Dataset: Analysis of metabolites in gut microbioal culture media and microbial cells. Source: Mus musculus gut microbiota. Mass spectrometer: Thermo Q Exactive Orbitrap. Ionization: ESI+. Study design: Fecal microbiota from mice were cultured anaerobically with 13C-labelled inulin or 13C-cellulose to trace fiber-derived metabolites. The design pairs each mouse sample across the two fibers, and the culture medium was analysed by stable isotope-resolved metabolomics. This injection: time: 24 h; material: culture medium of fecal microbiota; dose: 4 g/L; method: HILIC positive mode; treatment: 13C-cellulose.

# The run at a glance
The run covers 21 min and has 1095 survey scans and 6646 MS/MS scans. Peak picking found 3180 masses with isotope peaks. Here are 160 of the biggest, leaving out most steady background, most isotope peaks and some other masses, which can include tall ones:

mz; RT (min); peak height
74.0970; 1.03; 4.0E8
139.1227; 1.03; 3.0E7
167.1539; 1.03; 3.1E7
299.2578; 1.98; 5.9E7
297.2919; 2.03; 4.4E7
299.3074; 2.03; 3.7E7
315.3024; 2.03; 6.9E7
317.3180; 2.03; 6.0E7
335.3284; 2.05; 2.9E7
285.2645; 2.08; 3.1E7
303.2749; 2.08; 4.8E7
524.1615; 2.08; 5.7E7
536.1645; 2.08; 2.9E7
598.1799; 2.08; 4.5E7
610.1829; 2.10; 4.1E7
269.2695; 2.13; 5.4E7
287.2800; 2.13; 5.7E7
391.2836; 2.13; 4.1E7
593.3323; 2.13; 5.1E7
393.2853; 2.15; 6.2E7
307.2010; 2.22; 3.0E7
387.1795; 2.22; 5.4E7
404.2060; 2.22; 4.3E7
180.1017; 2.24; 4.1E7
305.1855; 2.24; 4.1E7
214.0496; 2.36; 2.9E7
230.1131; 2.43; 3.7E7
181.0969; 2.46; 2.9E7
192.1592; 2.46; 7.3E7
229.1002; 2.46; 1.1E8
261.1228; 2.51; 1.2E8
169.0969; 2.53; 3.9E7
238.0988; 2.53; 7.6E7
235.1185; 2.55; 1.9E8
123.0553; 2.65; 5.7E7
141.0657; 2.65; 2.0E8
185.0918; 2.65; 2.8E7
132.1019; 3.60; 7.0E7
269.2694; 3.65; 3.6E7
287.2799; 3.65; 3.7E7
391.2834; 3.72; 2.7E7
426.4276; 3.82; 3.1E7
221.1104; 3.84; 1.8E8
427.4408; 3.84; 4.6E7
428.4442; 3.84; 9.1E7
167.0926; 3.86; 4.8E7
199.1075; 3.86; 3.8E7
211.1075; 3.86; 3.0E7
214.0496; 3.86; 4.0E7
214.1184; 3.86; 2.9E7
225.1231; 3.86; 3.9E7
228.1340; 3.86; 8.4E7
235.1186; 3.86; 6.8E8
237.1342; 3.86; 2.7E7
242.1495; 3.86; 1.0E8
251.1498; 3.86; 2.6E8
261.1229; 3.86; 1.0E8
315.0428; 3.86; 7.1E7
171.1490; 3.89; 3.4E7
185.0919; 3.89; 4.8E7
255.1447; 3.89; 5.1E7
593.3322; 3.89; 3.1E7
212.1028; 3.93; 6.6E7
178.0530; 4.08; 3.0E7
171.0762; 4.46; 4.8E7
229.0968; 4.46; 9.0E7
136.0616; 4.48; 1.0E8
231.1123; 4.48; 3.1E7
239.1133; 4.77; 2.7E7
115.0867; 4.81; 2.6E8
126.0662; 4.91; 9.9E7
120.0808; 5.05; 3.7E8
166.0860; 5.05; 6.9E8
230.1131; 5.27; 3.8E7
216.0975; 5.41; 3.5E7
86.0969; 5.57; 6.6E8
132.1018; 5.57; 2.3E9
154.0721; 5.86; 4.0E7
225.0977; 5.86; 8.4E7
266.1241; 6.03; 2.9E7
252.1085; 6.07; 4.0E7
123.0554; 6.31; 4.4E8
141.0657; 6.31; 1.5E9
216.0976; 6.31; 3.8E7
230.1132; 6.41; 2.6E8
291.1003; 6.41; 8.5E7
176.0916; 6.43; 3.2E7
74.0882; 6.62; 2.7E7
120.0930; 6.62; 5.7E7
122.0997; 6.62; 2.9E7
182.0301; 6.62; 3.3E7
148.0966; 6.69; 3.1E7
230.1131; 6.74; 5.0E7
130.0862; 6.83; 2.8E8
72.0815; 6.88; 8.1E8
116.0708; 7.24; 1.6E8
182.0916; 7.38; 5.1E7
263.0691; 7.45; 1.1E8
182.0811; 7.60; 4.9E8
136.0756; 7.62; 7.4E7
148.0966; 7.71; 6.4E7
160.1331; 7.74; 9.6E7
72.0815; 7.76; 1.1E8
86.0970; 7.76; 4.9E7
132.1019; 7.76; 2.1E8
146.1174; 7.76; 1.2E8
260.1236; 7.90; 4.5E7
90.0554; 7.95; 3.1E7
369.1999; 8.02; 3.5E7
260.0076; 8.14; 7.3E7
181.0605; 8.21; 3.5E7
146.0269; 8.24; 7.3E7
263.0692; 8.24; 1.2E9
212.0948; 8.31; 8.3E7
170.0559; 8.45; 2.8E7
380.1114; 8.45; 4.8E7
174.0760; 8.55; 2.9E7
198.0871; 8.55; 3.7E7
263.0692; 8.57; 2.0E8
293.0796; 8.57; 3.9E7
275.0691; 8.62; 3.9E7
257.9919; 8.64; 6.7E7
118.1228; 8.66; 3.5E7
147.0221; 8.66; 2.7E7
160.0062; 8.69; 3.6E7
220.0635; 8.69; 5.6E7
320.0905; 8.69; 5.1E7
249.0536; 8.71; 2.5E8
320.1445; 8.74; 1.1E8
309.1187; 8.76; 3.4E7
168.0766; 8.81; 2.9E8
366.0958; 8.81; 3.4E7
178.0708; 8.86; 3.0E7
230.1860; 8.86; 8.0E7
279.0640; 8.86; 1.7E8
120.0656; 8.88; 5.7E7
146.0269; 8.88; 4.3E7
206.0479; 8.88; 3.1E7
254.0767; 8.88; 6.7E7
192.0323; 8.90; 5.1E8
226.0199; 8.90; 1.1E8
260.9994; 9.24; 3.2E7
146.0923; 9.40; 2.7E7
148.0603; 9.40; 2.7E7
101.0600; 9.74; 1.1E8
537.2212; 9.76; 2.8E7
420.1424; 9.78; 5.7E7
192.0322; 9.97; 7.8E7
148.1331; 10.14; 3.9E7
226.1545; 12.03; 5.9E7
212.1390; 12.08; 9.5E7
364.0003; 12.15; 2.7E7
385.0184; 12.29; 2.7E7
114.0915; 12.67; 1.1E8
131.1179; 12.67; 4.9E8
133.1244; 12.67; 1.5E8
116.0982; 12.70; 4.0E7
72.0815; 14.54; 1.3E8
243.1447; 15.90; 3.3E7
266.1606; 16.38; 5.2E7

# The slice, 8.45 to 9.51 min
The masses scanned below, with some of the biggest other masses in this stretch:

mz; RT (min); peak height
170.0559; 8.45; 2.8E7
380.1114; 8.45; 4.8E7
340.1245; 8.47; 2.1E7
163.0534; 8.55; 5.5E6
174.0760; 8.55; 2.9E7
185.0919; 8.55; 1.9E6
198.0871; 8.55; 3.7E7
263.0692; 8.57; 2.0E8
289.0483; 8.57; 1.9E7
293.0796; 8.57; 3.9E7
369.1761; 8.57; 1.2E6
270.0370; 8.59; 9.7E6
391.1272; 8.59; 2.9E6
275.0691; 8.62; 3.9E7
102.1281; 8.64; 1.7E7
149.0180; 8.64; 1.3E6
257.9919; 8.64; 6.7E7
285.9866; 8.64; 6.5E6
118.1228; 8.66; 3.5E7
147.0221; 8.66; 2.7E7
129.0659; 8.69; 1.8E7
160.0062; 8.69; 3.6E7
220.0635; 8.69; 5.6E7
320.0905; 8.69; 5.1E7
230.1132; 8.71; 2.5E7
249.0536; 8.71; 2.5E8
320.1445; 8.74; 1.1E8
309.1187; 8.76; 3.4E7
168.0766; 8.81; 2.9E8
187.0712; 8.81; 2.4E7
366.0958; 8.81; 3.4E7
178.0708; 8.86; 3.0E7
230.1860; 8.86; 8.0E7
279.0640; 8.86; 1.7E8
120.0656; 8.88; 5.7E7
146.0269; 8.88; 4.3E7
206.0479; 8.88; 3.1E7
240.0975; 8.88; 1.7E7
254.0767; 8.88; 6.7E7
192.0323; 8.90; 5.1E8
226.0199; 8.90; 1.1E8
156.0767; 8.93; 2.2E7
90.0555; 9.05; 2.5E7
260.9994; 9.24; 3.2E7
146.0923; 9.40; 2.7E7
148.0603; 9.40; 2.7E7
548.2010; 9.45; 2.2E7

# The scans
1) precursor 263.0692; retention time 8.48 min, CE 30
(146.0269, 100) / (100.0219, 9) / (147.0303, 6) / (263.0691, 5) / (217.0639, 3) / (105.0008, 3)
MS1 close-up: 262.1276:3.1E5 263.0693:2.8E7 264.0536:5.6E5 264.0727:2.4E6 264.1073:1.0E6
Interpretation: C9H15N2O5S+; most likely C9H14N2O5S as [M+H]+. No structure assigned. (p = 0.99).
Possible structures for C9H14N2O5S [M+H]+ (probability): CC(NC(=O)C1(C)NC(C(=O)O)CS1)C(=O)O (in silico) 19%; not listed 81%
Annotated peaks: 100.0219: C4H6NS+; 146.0269: C5H8NO2S+; 263.0691: C9H15N2O5S+ (precursor)

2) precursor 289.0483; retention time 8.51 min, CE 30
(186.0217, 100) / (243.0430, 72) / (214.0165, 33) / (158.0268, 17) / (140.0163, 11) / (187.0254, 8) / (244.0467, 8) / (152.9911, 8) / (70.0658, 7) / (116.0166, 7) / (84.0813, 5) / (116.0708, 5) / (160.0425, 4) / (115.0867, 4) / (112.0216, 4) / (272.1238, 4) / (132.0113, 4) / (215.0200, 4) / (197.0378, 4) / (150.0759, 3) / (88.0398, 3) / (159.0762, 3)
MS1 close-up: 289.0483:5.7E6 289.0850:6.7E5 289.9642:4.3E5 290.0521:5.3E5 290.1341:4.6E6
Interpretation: C10H13N2O6S+; most likely C10H12N2O6S as [M+H]+. No structure assigned. (p = 0.88). Likely class: Carboxylic acids and derivatives.
Annotated peaks: 70.0658: C4H8N+; 84.0813: C5H10N+; 112.0216: C5H6NS+; 116.0166: C4H6NOS+; 116.0708: C5H10NO2+; 132.0113: C4H6NO2S+; 140.0163: C6H6NOS+; 158.0268: C6H8NO2S+; 160.0425: C6H10NO2S+; 186.0217: C7H8NO3S+; 214.0165: C8H8NO4S+; 243.0430: C9H11N2O4S+

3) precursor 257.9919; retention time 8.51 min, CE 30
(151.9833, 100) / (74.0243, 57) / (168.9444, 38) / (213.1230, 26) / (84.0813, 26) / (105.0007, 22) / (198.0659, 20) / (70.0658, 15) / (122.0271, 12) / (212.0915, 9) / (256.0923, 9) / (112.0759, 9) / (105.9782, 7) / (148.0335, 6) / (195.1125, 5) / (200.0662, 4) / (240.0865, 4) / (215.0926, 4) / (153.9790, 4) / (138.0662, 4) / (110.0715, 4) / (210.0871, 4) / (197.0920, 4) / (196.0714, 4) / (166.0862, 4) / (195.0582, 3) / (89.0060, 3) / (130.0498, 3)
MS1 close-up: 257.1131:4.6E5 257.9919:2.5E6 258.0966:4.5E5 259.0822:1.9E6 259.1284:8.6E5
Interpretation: C6H12NO4S3+; most likely C6H11NO4S3 as [M+H]+. No structure assigned. (p = 0.98).
Possible structures for C6H11NO4S3 [M+H]+ (probability): NC(CSSSCCC(=O)O)C(=O)O (in silico) 13%; not listed 87%
Annotated peaks: 70.0658: C4H8N+; 74.0243: C2H4NO2+; 84.0813: C5H10N+; 105.0007: C3H5O2S+; 105.9782: C2H4NS2+; 112.0759: C6H10NO+; 122.0271: C3H8NO2S+; 151.9833: C3H6NO2S2+; 168.9444: C3H5O2S3+

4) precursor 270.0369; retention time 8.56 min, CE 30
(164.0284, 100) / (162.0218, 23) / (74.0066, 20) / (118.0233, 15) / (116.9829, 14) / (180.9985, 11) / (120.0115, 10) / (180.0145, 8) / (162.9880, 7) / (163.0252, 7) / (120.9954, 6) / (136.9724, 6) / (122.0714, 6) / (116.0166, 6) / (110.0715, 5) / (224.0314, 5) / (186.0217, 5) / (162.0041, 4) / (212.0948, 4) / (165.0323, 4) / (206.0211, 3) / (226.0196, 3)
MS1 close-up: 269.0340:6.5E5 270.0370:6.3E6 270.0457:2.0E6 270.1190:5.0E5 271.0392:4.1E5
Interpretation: Low-mass fragments fit 122.0714 C6H8N3+. Formula candidates: C10H12N3O2S2+ 0.49.

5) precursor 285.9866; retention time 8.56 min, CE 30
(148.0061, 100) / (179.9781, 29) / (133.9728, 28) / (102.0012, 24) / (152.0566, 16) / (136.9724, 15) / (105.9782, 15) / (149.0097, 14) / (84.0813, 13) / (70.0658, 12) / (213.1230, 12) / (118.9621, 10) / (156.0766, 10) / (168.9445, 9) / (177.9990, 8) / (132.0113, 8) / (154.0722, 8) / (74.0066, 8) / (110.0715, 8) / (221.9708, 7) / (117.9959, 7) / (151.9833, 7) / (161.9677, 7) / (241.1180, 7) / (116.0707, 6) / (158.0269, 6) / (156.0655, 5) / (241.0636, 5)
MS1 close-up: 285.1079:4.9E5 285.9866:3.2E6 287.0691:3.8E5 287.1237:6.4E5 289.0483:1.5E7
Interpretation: Low-mass fragments fit 84.0813 C5H10N+, 70.0658 C4H8N+.

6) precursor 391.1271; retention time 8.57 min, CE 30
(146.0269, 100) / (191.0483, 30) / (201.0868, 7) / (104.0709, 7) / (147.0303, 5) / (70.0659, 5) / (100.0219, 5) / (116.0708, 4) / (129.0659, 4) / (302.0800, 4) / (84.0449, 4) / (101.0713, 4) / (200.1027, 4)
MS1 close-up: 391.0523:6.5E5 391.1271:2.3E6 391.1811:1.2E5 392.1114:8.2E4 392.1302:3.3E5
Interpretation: Tentative composition C14H23N4O7S+. (p = 0.59).
Annotated peaks: 70.0659: C4H8N+; 84.0449: C4H6NO+; 100.0219: C4H6NS+; 101.0713: C4H9N2O+; 104.0709: C4H10NO2+; 116.0708: C5H10NO2+; 129.0659: C5H9N2O2+; 146.0269: C5H8NO2S+; 191.0483: C6H11N2O3S+; 201.0868: C8H13N2O4+; 302.0800: C11H16N3O5S+

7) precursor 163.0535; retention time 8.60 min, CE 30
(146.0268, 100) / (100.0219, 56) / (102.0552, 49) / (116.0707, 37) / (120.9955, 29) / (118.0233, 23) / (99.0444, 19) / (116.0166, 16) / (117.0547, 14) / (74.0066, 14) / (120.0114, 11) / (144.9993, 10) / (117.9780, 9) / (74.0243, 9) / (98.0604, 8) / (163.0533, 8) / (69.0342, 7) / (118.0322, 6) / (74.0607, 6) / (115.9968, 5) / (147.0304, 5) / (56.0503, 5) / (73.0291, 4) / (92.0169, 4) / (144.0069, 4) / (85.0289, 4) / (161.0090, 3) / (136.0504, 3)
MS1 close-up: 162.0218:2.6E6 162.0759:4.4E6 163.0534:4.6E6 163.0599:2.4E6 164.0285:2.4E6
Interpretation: Ion formula C5H11N2O2S+; adduct and structure open. (p = 0.99). Likely class: Carboxylic acids and derivatives.
Possible structures for C5H10N2O2S [M+H]+ (probability): 2-amino-3-(2-iminoethylsulfanyl)propanoic acid, N=CCSCC(N)C(=O)O 15%; NCC1NC(C(=O)O)CS1 (in silico) 5%; not listed 80%
Annotated peaks: 56.0503: C3H6N+; 69.0342: C4H5O+; 73.0291: C3H5O2+; 74.0066: C2H4NS+; 74.0243: C2H4NO2+; 74.0607: C3H8NO+; 98.0604: C5H8NO+; 99.0444: C5H7O2+; 100.0219: C4H6NS+; 102.0552: C4H8NO2+; 116.0166: C4H6NOS+; 116.0707: C5H10NO2+; 118.0322: C4H8NOS+; 120.0114: C3H6NO2S+; 146.0268: C5H8NO2S+; 163.0533: C5H11N2O2S+ (precursor)

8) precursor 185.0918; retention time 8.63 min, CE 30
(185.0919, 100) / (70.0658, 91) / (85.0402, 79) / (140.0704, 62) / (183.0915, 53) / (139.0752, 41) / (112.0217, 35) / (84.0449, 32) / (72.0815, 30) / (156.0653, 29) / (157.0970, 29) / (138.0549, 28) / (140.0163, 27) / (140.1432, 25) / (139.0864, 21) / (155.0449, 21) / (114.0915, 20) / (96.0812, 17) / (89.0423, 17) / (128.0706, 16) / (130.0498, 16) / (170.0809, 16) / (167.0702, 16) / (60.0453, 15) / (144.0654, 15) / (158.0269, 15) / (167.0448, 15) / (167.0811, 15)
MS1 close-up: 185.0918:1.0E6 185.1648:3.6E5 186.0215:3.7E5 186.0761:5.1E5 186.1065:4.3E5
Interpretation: Ion formula C8H13N2O3+; adduct and structure open. (p = 0.99).
Annotated peaks: 60.0453: C2H6NO+; 70.0658: C4H8N+; 72.0815: C4H10N+; 84.0449: C4H6NO+; 85.0402: C3H5N2O+; 96.0812: C6H10N+; 114.0915: C6H12NO+; 128.0706: C6H10NO2+; 130.0498: C5H8NO3+; 138.0549: C7H8NO2+; 139.0864: C7H11N2O+; 140.0704: C7H10NO2+; 144.0654: C6H10NO3+; 155.0449: C6H7N2O3+; 156.0653: C7H10NO3+; 157.0970: C7H13N2O2+; 167.0811: C8H11N2O2+; 185.0919: C8H13N2O3+ (precursor)

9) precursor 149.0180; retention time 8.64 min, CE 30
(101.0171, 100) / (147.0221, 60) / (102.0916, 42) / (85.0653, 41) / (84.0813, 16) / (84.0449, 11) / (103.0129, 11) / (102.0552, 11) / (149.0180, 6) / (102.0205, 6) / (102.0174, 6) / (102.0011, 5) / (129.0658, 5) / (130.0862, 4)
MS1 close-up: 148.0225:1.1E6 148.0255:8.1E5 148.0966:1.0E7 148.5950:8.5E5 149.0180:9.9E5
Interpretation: Unassigned. The spectrum may be mixed.

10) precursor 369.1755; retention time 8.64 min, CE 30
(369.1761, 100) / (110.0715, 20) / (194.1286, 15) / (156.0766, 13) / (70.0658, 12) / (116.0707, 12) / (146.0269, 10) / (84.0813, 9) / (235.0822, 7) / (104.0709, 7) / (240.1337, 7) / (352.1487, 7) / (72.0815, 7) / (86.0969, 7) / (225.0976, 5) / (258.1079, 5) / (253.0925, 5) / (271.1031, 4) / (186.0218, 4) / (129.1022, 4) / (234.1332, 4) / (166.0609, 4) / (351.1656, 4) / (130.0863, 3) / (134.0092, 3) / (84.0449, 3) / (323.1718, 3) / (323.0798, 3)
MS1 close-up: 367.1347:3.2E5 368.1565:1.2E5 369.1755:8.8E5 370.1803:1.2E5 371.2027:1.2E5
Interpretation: Losses from the precursor: NH3 to 352.1487, H2O to 351.1656, CH2O2 to 323.1718, C5H7NO3 to 240.1337. Formula candidates: C16H25N4O6+ 0.54. If right, neutral C16H24N4O6, [M+H]+. Under C16H25N4O6+: fragment formulas: 351.1656 C16H23N4O5+, 323.1718 C15H23N4O4+, 271.1031 C10H15N4O5+, 258.1079 C10H16N3O5+, 253.0925 C10H13N4O4+, 240.1337 C11H18N3O3+, 235.0822 C10H11N4O3+, 234.1332 C10H20NO5+, 225.0976 C9H13N4O3+, 194.1286 C10H16N3O+, 166.0609 C7H8N3O2+, 156.0766 C6H10N3O2+, 134.0092 C3H4NO5+, 130.0863 C6H12NO2+, 129.1022 C6H13N2O+, 116.0707 C5H10NO2+, 110.0715 C5H8N3+, 104.0709 C4H10NO2+, 86.0969 C5H12N+, 84.0813 C5H10N+, 84.0449 C4H6NO+, 72.0815 C4H10N+, 70.0658 C4H8N+.

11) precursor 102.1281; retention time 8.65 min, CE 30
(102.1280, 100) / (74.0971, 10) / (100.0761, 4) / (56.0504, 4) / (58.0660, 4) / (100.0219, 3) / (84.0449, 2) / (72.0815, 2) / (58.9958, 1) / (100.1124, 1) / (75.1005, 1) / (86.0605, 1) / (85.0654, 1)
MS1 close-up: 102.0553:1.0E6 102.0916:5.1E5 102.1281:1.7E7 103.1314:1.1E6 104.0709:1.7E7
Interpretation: Tentative composition C6H16N+. (p = 0.51).
Annotated peaks: 58.0660: C3H8N+; 72.0815: C4H10N+; 74.0971: C4H12N+; 102.1280: C6H16N+ (precursor)

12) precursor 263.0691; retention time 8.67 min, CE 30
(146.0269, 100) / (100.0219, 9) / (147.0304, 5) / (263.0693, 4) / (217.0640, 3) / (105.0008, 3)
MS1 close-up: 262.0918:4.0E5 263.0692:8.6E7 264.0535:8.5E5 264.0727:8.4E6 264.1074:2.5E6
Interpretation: C9H15N2O5S+; most likely C9H14N2O5S as [M+H]+. No structure assigned. (p = 0.99). Likely class: Carboxylic acids and derivatives.
Possible structures for C9H14N2O5S [M+H]+ (probability): CC(NC(=O)C1(C)NC(C(=O)O)CS1)C(=O)O (in silico) 19%; not listed 81%
Annotated peaks: 100.0219: C4H6NS+; 146.0269: C5H8NO2S+; 263.0693: C9H15N2O5S+ (precursor)

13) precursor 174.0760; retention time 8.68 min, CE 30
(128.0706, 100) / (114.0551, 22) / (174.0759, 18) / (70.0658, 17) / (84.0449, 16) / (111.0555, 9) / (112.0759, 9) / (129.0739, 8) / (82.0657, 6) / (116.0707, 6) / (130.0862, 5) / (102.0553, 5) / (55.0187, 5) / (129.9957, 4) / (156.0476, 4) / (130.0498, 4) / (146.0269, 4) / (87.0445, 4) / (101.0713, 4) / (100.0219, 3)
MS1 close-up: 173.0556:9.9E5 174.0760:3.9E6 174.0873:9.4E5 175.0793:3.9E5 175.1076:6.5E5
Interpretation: C7H12NO4+; most likely C7H11NO4 as [M+H]+. No structure assigned. (p = 0.92).
Annotated peaks: 55.0187: C3H3O+; 70.0658: C4H8N+; 82.0657: C5H8N+; 84.0449: C4H6NO+; 102.0553: C4H8NO2+; 112.0759: C6H10NO+; 114.0551: C5H8NO2+; 116.0707: C5H10NO2+; 128.0706: C6H10NO2+; 130.0862: C6H12NO2+; 174.0759: C7H12NO4+ (precursor)

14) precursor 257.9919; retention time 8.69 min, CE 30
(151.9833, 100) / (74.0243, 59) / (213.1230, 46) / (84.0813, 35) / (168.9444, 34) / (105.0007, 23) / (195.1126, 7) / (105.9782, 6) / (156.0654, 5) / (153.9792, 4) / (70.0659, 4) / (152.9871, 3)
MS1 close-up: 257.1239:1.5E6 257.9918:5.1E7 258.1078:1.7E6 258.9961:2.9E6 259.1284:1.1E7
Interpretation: C6H12NO4S3+; most likely C6H11NO4S3 as [M+H]+. No structure assigned. (p = 0.99). Likely class: Carboxylic acids and derivatives.
Possible structures for C6H11NO4S3 [M+H]+ (probability): NC(CSSSCCC(=O)O)C(=O)O (in silico) 13%; not listed 87%
Annotated peaks: 74.0243: C2H4NO2+; 84.0813: C5H10N+; 105.0007: C3H5O2S+; 105.9782: C2H4NS2+; 151.9833: C3H6NO2S2+; 153.9792: C6H4NS2+; 168.9444: C3H5O2S3+

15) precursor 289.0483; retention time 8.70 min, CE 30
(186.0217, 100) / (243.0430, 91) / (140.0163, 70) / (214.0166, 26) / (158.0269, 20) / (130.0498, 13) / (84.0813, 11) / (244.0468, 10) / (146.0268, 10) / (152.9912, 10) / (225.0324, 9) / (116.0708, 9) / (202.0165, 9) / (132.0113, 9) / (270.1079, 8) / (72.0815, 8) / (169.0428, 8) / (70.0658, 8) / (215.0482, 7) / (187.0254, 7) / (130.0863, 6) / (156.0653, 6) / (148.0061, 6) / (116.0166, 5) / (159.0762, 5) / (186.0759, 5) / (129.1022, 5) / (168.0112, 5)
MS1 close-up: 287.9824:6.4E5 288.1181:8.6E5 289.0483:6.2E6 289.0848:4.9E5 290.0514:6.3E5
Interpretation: C10H13N2O6S+; most likely C10H12N2O6S as [M+H]+. No structure assigned. (p = 0.85). Likely class: Carboxylic acids and derivatives.
Annotated peaks: 70.0658: C4H8N+; 72.0815: C4H10N+; 84.0813: C5H10N+; 116.0166: C4H6NOS+; 116.0708: C5H10NO2+; 130.0498: C5H8NO3+; 132.0113: C4H6NO2S+; 140.0163: C6H6NOS+; 146.0268: C5H8NO2S+; 148.0061: C4H6NO3S+; 156.0653: C7H10NO3+; 158.0269: C6H8NO2S+; 159.0762: C6H11N2O3+; 168.0112: C7H6NO2S+; 169.0428: C7H9N2OS+; 186.0217: C7H8NO3S+; 186.0759: C8H12NO4+; 202.0165: C7H8NO4S+; 214.0166: C8H8NO4S+; 215.0482: C8H11N2O3S+; 225.0324: C9H9N2O3S+; 243.0430: C9H11N2O4S+

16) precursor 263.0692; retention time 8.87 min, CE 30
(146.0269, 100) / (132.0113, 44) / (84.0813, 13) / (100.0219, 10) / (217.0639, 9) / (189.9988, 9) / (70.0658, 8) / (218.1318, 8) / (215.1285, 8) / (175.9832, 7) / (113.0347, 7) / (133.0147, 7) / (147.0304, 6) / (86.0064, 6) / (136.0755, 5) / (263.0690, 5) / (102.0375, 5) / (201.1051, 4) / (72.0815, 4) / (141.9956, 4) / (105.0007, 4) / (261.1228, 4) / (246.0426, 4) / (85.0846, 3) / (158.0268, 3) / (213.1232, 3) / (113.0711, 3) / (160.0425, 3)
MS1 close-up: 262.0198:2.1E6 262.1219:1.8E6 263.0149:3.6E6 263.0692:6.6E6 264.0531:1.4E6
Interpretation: C9H15N2O5S+; most likely C9H14N2O5S as [M+H]+. No structure assigned. (p = 0.98). Likely class: Carboxylic acids and derivatives.
Possible structures for C9H14N2O5S [M+H]+ (probability): CC(NC(=O)C1CSCC(C(=O)O)N1)C(=O)O (in silico) 10%; not listed 90%
Annotated peaks: 70.0658: C4H8N+; 72.0815: C4H10N+; 84.0813: C5H10N+; 86.0064: C3H4NS+; 100.0219: C4H6NS+; 102.0375: C4H8NS+; 105.0007: C3H5O2S+; 113.0347: C4H5N2O2+; 132.0113: C4H6NO2S+; 136.0755: C8H10NO+; 141.9956: C5H4NO2S+; 146.0269: C5H8NO2S+; 217.0639: C8H13N2O3S+; 263.0690: C9H15N2O5S+ (precursor)

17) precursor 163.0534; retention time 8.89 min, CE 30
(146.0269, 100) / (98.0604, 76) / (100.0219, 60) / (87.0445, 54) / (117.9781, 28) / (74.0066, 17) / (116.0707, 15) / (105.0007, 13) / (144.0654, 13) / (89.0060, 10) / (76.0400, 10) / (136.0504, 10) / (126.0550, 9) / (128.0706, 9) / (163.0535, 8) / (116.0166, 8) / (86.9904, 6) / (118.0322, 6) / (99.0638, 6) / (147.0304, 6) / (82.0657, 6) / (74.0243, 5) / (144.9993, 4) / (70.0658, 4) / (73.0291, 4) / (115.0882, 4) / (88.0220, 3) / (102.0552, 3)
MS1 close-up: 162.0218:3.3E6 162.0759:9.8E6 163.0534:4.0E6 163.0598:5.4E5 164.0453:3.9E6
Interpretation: Ion formula C5H11N2O2S+; adduct and structure open. (p = 0.99). Likely class: Carboxylic acids and derivatives.
Possible structures for C5H10N2O2S [M+H]+ (probability): 2-amino-3-(2-iminoethylsulfanyl)propanoic acid, N=CCSCC(N)C(=O)O 10%; not listed 90%
Annotated peaks: 74.0066: C2H4NS+; 74.0243: C2H4NO2+; 76.0400: C2H6NO2+; 82.0657: C5H8N+; 86.9904: C3H3OS+; 87.0445: C4H7O2+; 89.0060: C3H5OS+; 98.0604: C5H8NO+; 100.0219: C4H6NS+; 105.0007: C3H5O2S+; 116.0166: C4H6NOS+; 116.0707: C5H10NO2+; 118.0322: C4H8NOS+; 146.0269: C5H8NO2S+; 163.0535: C5H11N2O2S+ (precursor)

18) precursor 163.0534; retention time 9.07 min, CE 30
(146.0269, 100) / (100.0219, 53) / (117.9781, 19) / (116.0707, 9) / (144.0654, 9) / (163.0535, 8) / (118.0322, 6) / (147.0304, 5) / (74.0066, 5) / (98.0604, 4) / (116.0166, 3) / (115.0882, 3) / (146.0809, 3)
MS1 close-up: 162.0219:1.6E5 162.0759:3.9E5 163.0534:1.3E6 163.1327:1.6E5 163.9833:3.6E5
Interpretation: Ion formula C5H11N2O2S+; adduct and structure open. (p = 1.00). Likely class: Carboxylic acids and derivatives.
Possible structures for C5H10N2O2S [M+H]+ (probability): 2-amino-3-(2-iminoethylsulfanyl)propanoic acid, N=CCSCC(N)C(=O)O 20%; NCC1NC(C(=O)O)CS1 (in silico) 13%; not listed 67%
Annotated peaks: 74.0066: C2H4NS+; 98.0604: C5H8NO+; 100.0219: C4H6NS+; 116.0707: C5H10NO2+; 118.0322: C4H8NOS+; 146.0269: C5H8NO2S+; 163.0535: C5H11N2O2S+ (precursor)

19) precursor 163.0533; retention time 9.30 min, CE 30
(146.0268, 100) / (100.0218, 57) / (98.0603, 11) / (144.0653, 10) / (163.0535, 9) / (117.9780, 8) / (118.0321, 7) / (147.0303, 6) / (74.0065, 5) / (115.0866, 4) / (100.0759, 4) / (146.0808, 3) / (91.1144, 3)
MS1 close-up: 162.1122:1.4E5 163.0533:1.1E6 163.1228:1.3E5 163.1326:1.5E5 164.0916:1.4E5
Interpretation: Ion formula C5H11N2O2S+; adduct and structure open. (p = 1.00). Likely class: Carboxylic acids and derivatives.
Possible structures for C5H10N2O2S [M+H]+ (probability): 2-amino-3-(2-iminoethylsulfanyl)propanoic acid, N=CCSCC(N)C(=O)O 20%; NCC1NC(C(=O)O)CS1 (in silico) 13%; not listed 67%
Annotated peaks: 74.0065: C2H4NS+; 98.0603: C5H8NO+; 100.0218: C4H6NS+; 115.0866: C5H11N2O+; 118.0321: C4H8NOS+; 146.0268: C5H8NO2S+; 163.0535: C5H11N2O2S+ (precursor)

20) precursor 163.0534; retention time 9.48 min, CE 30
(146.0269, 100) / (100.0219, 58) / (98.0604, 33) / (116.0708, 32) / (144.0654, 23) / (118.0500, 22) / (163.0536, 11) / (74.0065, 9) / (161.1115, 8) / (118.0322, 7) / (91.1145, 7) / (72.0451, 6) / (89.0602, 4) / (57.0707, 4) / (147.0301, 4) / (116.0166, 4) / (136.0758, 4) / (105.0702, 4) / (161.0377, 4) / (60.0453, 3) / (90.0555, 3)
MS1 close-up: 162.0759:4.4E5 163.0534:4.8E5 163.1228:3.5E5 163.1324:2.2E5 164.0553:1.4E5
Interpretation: Losses from the precursor: NH3 to 146.0269. Low-mass fragments fit 116.0708 C5H10NO2+, 98.0604 C5H8NO+, 72.0451 C3H6NO+. The spectrum may be mixed.

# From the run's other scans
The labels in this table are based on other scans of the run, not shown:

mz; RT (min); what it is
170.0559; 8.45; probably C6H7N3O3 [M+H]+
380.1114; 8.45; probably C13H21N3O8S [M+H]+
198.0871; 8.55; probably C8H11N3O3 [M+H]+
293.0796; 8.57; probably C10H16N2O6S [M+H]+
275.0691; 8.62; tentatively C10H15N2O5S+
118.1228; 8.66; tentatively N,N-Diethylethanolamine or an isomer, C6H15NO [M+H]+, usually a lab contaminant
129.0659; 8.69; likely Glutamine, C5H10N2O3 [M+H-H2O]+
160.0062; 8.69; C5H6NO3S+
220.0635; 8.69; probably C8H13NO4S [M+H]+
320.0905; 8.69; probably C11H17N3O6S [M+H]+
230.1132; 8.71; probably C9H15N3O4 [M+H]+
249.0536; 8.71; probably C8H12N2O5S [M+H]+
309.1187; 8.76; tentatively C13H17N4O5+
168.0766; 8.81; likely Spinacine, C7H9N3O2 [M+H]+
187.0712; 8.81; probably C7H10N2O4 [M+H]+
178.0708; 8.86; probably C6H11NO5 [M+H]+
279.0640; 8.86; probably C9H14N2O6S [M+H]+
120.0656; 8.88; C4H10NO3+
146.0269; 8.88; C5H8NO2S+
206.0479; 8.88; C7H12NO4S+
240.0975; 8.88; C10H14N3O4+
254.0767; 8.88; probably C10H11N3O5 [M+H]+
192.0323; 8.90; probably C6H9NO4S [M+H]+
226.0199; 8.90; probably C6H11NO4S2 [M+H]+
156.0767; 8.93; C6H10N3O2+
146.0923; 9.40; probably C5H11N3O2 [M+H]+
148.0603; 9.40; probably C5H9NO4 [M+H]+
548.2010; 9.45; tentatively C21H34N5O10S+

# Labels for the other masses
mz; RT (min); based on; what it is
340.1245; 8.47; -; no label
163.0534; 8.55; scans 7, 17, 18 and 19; C5H11N2O2S+
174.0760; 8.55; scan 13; probably C7H11NO4 [M+H]+
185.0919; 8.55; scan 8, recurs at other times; C8H13N2O3+ (perhaps background, or a peak's tail)
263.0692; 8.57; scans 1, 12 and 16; probably C9H14N2O5S [M+H]+
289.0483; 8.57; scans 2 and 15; probably C10H12N2O6S [M+H]+
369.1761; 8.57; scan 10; no label
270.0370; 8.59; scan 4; no label
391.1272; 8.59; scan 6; tentatively C14H23N4O7S+
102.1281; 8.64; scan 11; tentatively C6H16N+
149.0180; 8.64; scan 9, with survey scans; probably an isotope peak of 147.0221
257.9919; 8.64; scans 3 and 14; probably C6H11NO4S3 [M+H]+
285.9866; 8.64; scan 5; no label
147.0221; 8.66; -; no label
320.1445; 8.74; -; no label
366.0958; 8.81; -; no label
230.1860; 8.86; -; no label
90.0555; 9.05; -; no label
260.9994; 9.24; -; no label